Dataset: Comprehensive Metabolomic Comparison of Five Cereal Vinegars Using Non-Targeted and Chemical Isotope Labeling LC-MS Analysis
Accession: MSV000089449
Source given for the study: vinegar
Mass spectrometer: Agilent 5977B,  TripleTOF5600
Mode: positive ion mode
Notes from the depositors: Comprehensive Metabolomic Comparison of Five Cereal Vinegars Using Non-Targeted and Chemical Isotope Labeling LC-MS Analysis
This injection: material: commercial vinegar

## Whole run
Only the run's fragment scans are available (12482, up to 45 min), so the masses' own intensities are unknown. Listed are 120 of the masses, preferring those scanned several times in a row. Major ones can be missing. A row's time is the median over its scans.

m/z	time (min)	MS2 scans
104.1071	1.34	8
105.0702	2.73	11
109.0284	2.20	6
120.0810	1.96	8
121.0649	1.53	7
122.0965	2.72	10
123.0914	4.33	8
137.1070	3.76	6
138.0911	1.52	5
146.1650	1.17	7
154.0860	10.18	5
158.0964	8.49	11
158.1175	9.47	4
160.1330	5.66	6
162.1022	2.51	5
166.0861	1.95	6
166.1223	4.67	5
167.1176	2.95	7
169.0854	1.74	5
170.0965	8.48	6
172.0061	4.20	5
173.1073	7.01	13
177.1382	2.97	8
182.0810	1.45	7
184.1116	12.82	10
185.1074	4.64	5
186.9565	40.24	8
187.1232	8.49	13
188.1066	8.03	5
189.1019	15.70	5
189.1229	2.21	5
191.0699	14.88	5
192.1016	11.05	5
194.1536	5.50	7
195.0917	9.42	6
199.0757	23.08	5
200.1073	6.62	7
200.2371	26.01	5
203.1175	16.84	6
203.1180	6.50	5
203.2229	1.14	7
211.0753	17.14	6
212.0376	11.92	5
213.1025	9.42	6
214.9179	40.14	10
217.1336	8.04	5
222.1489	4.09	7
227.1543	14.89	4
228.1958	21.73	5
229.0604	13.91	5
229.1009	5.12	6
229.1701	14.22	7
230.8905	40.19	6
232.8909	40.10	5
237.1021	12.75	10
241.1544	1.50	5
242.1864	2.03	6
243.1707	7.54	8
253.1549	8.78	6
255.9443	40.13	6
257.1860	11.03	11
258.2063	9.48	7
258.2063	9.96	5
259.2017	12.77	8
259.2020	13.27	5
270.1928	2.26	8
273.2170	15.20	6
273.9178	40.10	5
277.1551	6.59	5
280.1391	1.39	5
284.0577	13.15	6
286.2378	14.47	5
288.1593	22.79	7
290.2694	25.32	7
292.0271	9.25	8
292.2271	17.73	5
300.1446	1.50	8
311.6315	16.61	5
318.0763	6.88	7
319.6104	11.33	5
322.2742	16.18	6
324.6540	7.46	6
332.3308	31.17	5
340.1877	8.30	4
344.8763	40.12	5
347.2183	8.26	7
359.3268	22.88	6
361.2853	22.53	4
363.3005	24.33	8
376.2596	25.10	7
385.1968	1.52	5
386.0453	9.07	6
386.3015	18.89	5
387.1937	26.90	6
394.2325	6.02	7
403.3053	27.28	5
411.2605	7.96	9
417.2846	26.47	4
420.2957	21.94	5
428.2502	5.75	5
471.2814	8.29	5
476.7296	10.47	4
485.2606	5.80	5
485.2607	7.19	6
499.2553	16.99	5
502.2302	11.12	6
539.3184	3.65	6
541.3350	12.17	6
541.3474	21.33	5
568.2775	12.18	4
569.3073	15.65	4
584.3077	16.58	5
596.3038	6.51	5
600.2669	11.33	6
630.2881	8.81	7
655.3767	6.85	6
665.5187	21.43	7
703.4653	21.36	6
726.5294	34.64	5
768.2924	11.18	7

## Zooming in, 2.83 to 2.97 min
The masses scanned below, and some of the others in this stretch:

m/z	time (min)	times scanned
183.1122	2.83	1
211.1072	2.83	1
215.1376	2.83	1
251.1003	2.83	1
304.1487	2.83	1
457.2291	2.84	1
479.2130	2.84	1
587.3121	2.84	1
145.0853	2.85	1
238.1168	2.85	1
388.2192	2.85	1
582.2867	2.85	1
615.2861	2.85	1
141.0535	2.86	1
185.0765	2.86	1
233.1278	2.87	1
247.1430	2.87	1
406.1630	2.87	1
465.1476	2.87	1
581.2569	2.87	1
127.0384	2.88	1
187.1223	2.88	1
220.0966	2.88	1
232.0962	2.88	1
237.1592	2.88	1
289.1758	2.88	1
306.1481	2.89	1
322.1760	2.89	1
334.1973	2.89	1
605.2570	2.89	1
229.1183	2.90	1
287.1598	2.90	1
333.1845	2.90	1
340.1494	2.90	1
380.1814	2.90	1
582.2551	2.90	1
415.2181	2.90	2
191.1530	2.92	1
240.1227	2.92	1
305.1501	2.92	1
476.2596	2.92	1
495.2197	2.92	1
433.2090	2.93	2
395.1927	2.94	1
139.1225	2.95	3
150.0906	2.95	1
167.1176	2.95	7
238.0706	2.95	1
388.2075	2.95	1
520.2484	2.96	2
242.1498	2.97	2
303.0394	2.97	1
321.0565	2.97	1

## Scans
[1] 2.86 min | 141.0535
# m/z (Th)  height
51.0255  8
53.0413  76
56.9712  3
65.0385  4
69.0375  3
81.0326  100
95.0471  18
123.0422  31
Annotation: Best ion formula, uncertain: C7H9O3+. This spectrum alone may not be enough to confirm it.

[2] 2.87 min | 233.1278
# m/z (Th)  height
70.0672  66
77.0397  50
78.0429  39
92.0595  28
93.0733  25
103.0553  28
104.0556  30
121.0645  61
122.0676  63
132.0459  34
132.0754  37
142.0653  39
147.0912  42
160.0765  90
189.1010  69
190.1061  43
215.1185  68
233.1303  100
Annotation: Best ion formula, uncertain: C13H17N2O2+.

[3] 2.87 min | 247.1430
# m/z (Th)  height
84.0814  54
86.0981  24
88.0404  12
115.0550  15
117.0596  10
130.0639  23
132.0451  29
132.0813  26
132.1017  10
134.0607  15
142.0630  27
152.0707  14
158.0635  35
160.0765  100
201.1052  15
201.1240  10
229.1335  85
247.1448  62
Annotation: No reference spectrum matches. Tentative formulas, best first: C14H19N2O2+ 0.70. If C14H19N2O2+: peaks explained: 229.1335 C14H17N2O+, 160.0765 C10H10NO+, 152.0707 C8H10NO2+, 134.0607 C8H8NO+, 132.1017 C6H14NO2+, 132.0813 C9H10N+, 132.0451 C8H6NO+, 115.0550 C9H7+, 88.0404 C3H6NO2+, 84.0814 C5H10N+. Losses from the precursor: H2O to 229.1335.

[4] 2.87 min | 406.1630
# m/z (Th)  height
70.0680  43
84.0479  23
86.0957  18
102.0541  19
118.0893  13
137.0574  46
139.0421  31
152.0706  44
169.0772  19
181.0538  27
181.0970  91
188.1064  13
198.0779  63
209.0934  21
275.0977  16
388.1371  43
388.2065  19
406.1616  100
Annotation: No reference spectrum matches. No formula scored well. Small ions: 102.0541 C4H8NO2+, 86.0957 C5H12N+. Commonly read as 86.0957 (leucine or isoleucine immonium), though other structures fit.

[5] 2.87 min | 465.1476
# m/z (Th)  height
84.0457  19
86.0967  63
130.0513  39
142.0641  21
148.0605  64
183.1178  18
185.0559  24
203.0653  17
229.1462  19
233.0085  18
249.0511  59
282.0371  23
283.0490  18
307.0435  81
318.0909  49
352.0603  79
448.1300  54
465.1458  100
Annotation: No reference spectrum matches. No formula scored well. Small ions: 86.0967 C5H12N+, 84.0457 C4H6NO+. Commonly read as 86.0967 (leucine or isoleucine immonium), 84.0457 (glutamate or glutamine fragment), though other structures fit.

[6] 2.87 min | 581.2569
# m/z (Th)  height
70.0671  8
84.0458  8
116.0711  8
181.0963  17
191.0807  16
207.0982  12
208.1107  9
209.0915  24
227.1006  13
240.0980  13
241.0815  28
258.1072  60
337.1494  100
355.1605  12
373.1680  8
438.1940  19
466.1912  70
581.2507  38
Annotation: Ion C25H37N6O10+, likely [M+H]+ of C25H36N6O10; structure open.
Peaks:
  84.0458 C4H6NO+
  116.0711 C5H10NO2+
  240.0980 C10H14N3O4+

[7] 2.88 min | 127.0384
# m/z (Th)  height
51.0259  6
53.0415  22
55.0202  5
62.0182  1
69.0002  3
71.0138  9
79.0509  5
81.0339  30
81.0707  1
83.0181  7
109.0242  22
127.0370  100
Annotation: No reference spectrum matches. No formula scored well. Losses from the precursor: CH2O2 to 81.0339. Small ions: 71.0138 C3H3O2+.

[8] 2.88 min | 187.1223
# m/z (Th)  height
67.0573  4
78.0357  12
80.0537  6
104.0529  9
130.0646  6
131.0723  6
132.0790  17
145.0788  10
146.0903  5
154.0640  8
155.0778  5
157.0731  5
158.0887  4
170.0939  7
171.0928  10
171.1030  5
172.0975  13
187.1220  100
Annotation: Best ion formula, uncertain: C12H15N2+. This spectrum alone may not be enough to confirm it.

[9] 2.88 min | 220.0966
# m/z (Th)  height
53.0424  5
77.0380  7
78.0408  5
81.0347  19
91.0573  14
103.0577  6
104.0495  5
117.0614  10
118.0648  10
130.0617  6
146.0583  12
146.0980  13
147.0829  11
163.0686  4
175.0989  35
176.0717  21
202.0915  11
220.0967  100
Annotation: Composition C12H14NO3+; not identified further.
Peaks:
  77.0380 C6H5+
  81.0347 C5H5O+
  104.0495 C7H6N+
  118.0648 C8H8N+
  146.0980 C10H12N+ loss of C2H2O3
  175.0989 C11H13NO+•
  176.0717 C10H10NO2+ loss of C2H4O
  220.0967 C12H14NO3+ precursor

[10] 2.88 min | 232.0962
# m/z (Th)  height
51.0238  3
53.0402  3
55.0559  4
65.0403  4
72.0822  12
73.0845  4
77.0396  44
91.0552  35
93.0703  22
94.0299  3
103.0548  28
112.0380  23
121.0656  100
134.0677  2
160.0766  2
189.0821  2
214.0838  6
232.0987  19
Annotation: Composition C13H14NO3+; not identified further.
Peaks:
  77.0396 C6H5+
  91.0552 C7H7+
  93.0703 C7H9+
  103.0548 C8H7+
  121.0656 C8H9O+
  232.0987 C13H14NO3+ precursor

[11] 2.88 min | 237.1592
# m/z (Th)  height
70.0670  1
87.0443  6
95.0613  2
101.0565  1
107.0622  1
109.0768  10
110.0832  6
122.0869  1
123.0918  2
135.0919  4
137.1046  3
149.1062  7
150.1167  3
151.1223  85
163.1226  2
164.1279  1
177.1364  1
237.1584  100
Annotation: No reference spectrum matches. Tentative formulas, best first: C13H21N2O2+ 0.72. Top candidate: [M+H]+ of C13H20N2O2. If C13H21N2O2+: assigned ions: 151.1223 C9H15N2+, 135.0919 C8H11N2+, 109.0768 C6H9N2+, 87.0443 C4H7O2+.

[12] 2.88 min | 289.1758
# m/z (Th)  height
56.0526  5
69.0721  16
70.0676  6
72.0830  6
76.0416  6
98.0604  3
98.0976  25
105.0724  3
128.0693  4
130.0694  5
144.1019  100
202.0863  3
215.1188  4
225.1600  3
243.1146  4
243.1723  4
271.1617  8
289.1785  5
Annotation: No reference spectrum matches. Tentative formulas, best first: C13H25N2O5+ 0.58. Top candidate: [M+H]+ of C13H24N2O5. If C13H25N2O5+: peaks explained: 243.1723 C12H23N2O3+, 144.1019 C7H14NO2+, 98.0976 C6H12N+.

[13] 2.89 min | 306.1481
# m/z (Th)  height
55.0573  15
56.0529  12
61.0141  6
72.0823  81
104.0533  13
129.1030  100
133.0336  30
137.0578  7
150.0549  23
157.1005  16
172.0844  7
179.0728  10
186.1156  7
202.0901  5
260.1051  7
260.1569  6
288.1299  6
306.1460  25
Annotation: Ion C12H24N3O4S+, likely [M+H]+ of C12H23N3O4S; structure open. Class: Carboxylic acids and derivatives.
Structure candidates for C12H23N3O4S [M+H]+, most likely first:
  Val-Gly-Met, CSCCC(NC(=O)CNC(=O)C(N)C(C)C)C(=O)O 23%
  Gly-Val-Met, CSCCC(NC(=O)C(NC(=O)CN)C(C)C)C(=O)O 10%
  none of these 67%
Peaks:
  104.0533 C4H10NS+
  129.1030 C6H13N2O+
  150.0549 C8H8NO2+
  202.0901 C9H16NO2S+
  306.1460 C12H24N3O4S+ precursor

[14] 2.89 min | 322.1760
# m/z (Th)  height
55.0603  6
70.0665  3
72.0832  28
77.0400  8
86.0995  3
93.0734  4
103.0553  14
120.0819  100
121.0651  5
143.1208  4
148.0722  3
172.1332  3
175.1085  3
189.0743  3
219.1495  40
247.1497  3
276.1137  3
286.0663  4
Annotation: Tentatively Phe-Val-Gly, CC(C)C(NC(=O)C(N)Cc1ccccc1)C(=O)NCC(=O)O or a related isomer (C16H23N3O4, [M+H]+). Class: Polypeptides.
Peaks:
  103.0553 C8H7+
  120.0819 C8H10N+
  121.0651 C8H9O+
  219.1495 C13H19N2O+

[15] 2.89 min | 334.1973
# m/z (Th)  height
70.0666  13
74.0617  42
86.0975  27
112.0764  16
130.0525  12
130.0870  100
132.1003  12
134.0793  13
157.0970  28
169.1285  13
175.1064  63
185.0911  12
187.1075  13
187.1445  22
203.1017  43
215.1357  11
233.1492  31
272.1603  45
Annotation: Tentatively Thr-Thr-Leu, CC(C)CC(NC(=O)C(NC(=O)C(N)C(C)O)C(C)O)C(=O)O or a related isomer (C14H27N3O6, [M+H]+).
Structure candidates for C14H27N3O6 [M+H]+, most likely first:
  Thr-Thr-Leu, CC(C)CC(NC(=O)C(NC(=O)C(N)C(C)O)C(C)O)C(=O)O 15%
  Thr-Thr-Ile, CCC(C)C(NC(=O)C(NC(=O)C(N)C(C)O)C(C)O)C(=O)O 11%
  none of these 74%
Peaks:
  86.0975 C5H12N+
  112.0764 C6H10NO+
  130.0525 C8H6N2+•
  130.0870 C6H12NO2+
  157.0970 C7H13N2O2+
  187.1075 C8H15N2O3+
  187.1445 C9H19N2O2+
  233.1492 C10H21N2O4+
  272.1603 C12H22N3O4+ loss of C2H6O2

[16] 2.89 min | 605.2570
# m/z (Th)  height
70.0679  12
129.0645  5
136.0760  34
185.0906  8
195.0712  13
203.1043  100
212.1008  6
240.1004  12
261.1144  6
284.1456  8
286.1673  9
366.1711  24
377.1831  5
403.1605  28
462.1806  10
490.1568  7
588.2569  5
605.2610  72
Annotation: Ion C27H37N6O10+, likely [M+H]+ of C27H36N6O10; structure open.
Peaks:
  136.0760 C8H10NO+
  366.1711 C22H24NO4+
  462.1806 C24H24N5O5+
  490.1568 C21H24N5O9+
  605.2610 C27H37N6O10+ precursor

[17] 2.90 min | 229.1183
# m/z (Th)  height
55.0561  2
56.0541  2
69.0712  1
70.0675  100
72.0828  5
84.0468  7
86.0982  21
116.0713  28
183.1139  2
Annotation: Composition C10H17N2O4+; not identified further. Another ion of the same compound would help confirm this. Much of the strong signal is not assigned to this ion.

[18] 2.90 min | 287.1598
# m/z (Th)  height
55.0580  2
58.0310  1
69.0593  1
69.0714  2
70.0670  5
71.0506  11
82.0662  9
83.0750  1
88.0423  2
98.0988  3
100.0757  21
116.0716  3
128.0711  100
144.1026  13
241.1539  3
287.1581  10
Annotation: Composition C13H23N2O5+; not identified further.
Peaks:
  82.0662 C5H8N+
  100.0757 C5H10NO+
  128.0711 C6H10NO2+
  144.1026 C7H14NO2+
  287.1581 C13H23N2O5+ precursor

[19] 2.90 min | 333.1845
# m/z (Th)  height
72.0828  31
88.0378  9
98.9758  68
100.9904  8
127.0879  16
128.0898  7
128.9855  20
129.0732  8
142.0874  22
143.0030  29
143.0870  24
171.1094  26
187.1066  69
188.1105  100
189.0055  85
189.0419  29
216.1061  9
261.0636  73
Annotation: Best ion formula, uncertain: C14H26N3O6+. The selected precursor is its M+1 isotope peak.

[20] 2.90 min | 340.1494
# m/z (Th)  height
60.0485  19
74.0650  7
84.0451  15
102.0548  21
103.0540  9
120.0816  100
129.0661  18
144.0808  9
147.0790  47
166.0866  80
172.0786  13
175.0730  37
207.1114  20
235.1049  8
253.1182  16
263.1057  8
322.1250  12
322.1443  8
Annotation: Tentatively Ser-Ser-Phe, NC(CO)C(=O)NC(CO)C(=O)NC(Cc1ccccc1)C(=O)O or a related isomer (C15H21N3O6, [M+H]+).
Peaks:
  84.0451 C4H6NO+
  102.0548 C4H8NO2+
  103.0540 C8H7+
  120.0816 C8H10N+
  129.0661 C5H9N2O2+
  144.0808 C10H10N+
  147.0790 C8H9N3+•
  166.0866 C9H12NO2+
  175.0730 C6H11N2O4+
  253.1182 C12H17N2O4+ loss of C3H5NO2

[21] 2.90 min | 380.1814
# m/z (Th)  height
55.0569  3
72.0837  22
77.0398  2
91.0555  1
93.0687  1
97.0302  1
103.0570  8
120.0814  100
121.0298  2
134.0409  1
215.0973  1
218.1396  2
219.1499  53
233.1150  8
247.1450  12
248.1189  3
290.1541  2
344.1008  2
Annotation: Tentatively Val-Phe-Asp, CC(C)C(N)C(=O)NC(Cc1ccccc1)C(=O)NC(CC(=O)O)C(=O)O or a related isomer (C18H25N3O6, [M+H]+). Class: Polypeptides.
Peaks:
  120.0814 C8H10N+
  219.1499 C13H19N2O+
  233.1150 C9H17N2O5+
  247.1450 C14H19N2O2+

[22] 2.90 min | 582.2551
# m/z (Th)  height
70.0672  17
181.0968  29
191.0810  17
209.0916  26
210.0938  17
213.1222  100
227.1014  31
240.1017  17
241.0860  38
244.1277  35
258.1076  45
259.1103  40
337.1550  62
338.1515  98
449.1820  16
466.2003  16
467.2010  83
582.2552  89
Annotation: Best ion formula, uncertain: C29H36N5O8+.
Peaks:
  181.0968 C9H13N2O2+
  213.1222 C8H15N5O2+•
  240.1017 C15H14NO2+
  241.0860 C15H13O3+
  258.1076 C10H16N3O5+
  337.1550 C20H21N2O3+
  338.1515 C19H20N3O3+
  449.1820 C24H25N4O5+
  466.2003 C25H28N3O6+
  467.2010 C20H29N5O8+•
  582.2552 C29H36N5O8+ precursor

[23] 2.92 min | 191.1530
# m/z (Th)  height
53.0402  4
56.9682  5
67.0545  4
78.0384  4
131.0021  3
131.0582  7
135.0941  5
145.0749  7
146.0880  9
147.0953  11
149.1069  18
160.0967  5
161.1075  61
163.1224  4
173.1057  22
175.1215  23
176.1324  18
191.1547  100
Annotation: Best ion formula, uncertain: C12H19N2+. This spectrum alone may not be enough to confirm it.
Peaks:
  67.0545 C5H7+
  149.1069 C9H13N2+ loss of C3H6
  161.1075 C10H13N2+ loss of C2H6
  163.1224 C10H15N2+ loss of C2H4
  176.1324 C11H16N2+•
  191.1547 C12H19N2+ precursor

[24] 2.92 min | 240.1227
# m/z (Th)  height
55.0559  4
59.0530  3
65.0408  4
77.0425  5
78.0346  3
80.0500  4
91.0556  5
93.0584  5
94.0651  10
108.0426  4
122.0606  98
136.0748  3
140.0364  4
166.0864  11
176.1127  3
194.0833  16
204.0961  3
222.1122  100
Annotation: Ion C12H18NO4+, likely [M+H]+ of C12H17NO4; structure open.
Peaks:
  91.0556 C7H7+
  94.0651 C6H8N+
  122.0606 C7H8NO+
  166.0864 C9H12NO2+ loss of C3H6O2
  222.1122 C12H16NO3+ loss of H2O

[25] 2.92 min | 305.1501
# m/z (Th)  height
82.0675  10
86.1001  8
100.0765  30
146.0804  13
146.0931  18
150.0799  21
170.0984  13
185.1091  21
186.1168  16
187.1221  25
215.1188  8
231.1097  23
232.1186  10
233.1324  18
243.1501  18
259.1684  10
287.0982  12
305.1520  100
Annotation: Best ion formula, uncertain: C16H21N2O4+.

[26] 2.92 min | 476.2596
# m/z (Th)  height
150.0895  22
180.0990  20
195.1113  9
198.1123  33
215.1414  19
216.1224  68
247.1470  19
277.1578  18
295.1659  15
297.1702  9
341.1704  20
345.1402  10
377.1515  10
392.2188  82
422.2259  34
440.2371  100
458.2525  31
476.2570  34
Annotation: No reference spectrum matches. No formula scored well. Losses from the precursor: H2O to 458.2525.

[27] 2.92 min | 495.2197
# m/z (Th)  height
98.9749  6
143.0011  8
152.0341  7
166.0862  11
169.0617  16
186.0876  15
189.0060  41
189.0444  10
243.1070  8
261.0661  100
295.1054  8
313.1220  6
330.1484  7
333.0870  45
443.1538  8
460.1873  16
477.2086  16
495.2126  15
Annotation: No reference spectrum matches. Tentative formulas, best first: C19H36N4O9P+ 0.28. Losses from the precursor: H2O to 477.2086.

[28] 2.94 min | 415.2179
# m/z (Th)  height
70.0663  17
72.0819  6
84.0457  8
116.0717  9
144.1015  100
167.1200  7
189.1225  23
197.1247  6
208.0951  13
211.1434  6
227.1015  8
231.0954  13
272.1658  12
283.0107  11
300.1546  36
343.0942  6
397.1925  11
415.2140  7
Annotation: Ion C18H31N4O7+, likely [M+H]+ of C18H30N4O7; structure open. Class: Polypeptides. This scan alone may not settle the call.
Peaks:
  70.0663 C4H8N+
  72.0819 C4H10N+
  84.0457 C4H6NO+
  116.0717 C5H10NO2+
  144.1015 C7H14NO2+
  189.1225 C8H17N2O3+
  197.1247 C5H17N4O4+
  211.1434 C11H19N2O2+
  231.0954 C4H15N4O7+
  272.1658 C17H22NO2+
  300.1546 C13H22N3O5+

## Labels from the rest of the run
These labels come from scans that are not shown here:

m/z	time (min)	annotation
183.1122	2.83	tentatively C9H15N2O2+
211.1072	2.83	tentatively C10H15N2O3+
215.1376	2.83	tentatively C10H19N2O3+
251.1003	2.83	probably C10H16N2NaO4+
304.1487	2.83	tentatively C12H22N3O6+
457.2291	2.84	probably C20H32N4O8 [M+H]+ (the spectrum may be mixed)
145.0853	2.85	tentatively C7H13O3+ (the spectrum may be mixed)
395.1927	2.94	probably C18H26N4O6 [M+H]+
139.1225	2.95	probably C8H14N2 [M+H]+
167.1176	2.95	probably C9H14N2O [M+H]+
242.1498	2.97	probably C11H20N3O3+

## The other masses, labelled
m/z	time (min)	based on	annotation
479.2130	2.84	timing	probably [M+Na]+ of the molecule that gives 457.2291 (C20H32N4O8)
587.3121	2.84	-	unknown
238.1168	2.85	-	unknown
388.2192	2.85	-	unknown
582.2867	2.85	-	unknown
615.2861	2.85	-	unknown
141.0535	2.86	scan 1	tentatively C7H9O3+
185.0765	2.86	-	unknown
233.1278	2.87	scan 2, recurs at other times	tentatively C13H17N2O2+ (perhaps background, or a peak's tail)
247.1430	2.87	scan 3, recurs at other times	unknown (perhaps background, or a peak's tail)
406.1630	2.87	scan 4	unknown
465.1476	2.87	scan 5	unknown
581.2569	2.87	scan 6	probably C25H36N6O10 [M+H]+
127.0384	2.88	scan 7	unknown
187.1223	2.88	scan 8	tentatively C12H15N2+
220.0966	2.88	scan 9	C12H14NO3+
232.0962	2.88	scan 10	C13H14NO3+
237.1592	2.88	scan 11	unknown
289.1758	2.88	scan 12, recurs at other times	unknown (perhaps background, or a peak's tail)
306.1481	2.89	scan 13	probably C12H23N3O4S [M+H]+
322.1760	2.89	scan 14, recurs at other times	tentatively Phe-Val-Gly or an isomer, C16H23N3O4 [M+H]+ (perhaps background, or a peak's tail)
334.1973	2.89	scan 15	tentatively Thr-Thr-Leu or an isomer, C14H27N3O6 [M+H]+
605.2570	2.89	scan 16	probably C27H36N6O10 [M+H]+
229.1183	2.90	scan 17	probably C10H17N2O4+ (the spectrum may be mixed)
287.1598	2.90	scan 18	C13H23N2O5+
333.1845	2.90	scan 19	perhaps an isotope peak of C14H26N3O6+
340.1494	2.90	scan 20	tentatively Ser-Ser-Phe or an isomer, C15H21N3O6 [M+H]+
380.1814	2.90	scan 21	tentatively Val-Phe-Asp or an isomer, C18H25N3O6 [M+H]+
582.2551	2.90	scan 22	tentatively C29H36N5O8+
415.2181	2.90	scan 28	probably C18H30N4O7 [M+H]+
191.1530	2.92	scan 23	tentatively C12H19N2+
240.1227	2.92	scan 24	probably C12H17NO4 [M+H]+
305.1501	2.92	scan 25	tentatively C16H21N2O4+
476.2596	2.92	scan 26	unknown
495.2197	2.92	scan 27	unknown
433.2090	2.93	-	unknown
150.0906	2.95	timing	probably [M+H-NH3]+ of the molecule that gives 167.1176 (C9H14N2O)
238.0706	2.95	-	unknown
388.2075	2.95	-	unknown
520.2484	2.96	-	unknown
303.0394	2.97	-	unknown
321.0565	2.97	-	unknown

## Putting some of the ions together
- At 2.84 min, 2 masses probably come from one molecule, C20H32N4O8: 457.2291 [M+H]+ and 479.2130 [M+Na]+.
- At 2.95 min, 2 masses probably come from one molecule, C9H14N2O: 167.1176 [M+H]+ and 150.0906 [M+H-NH3]+.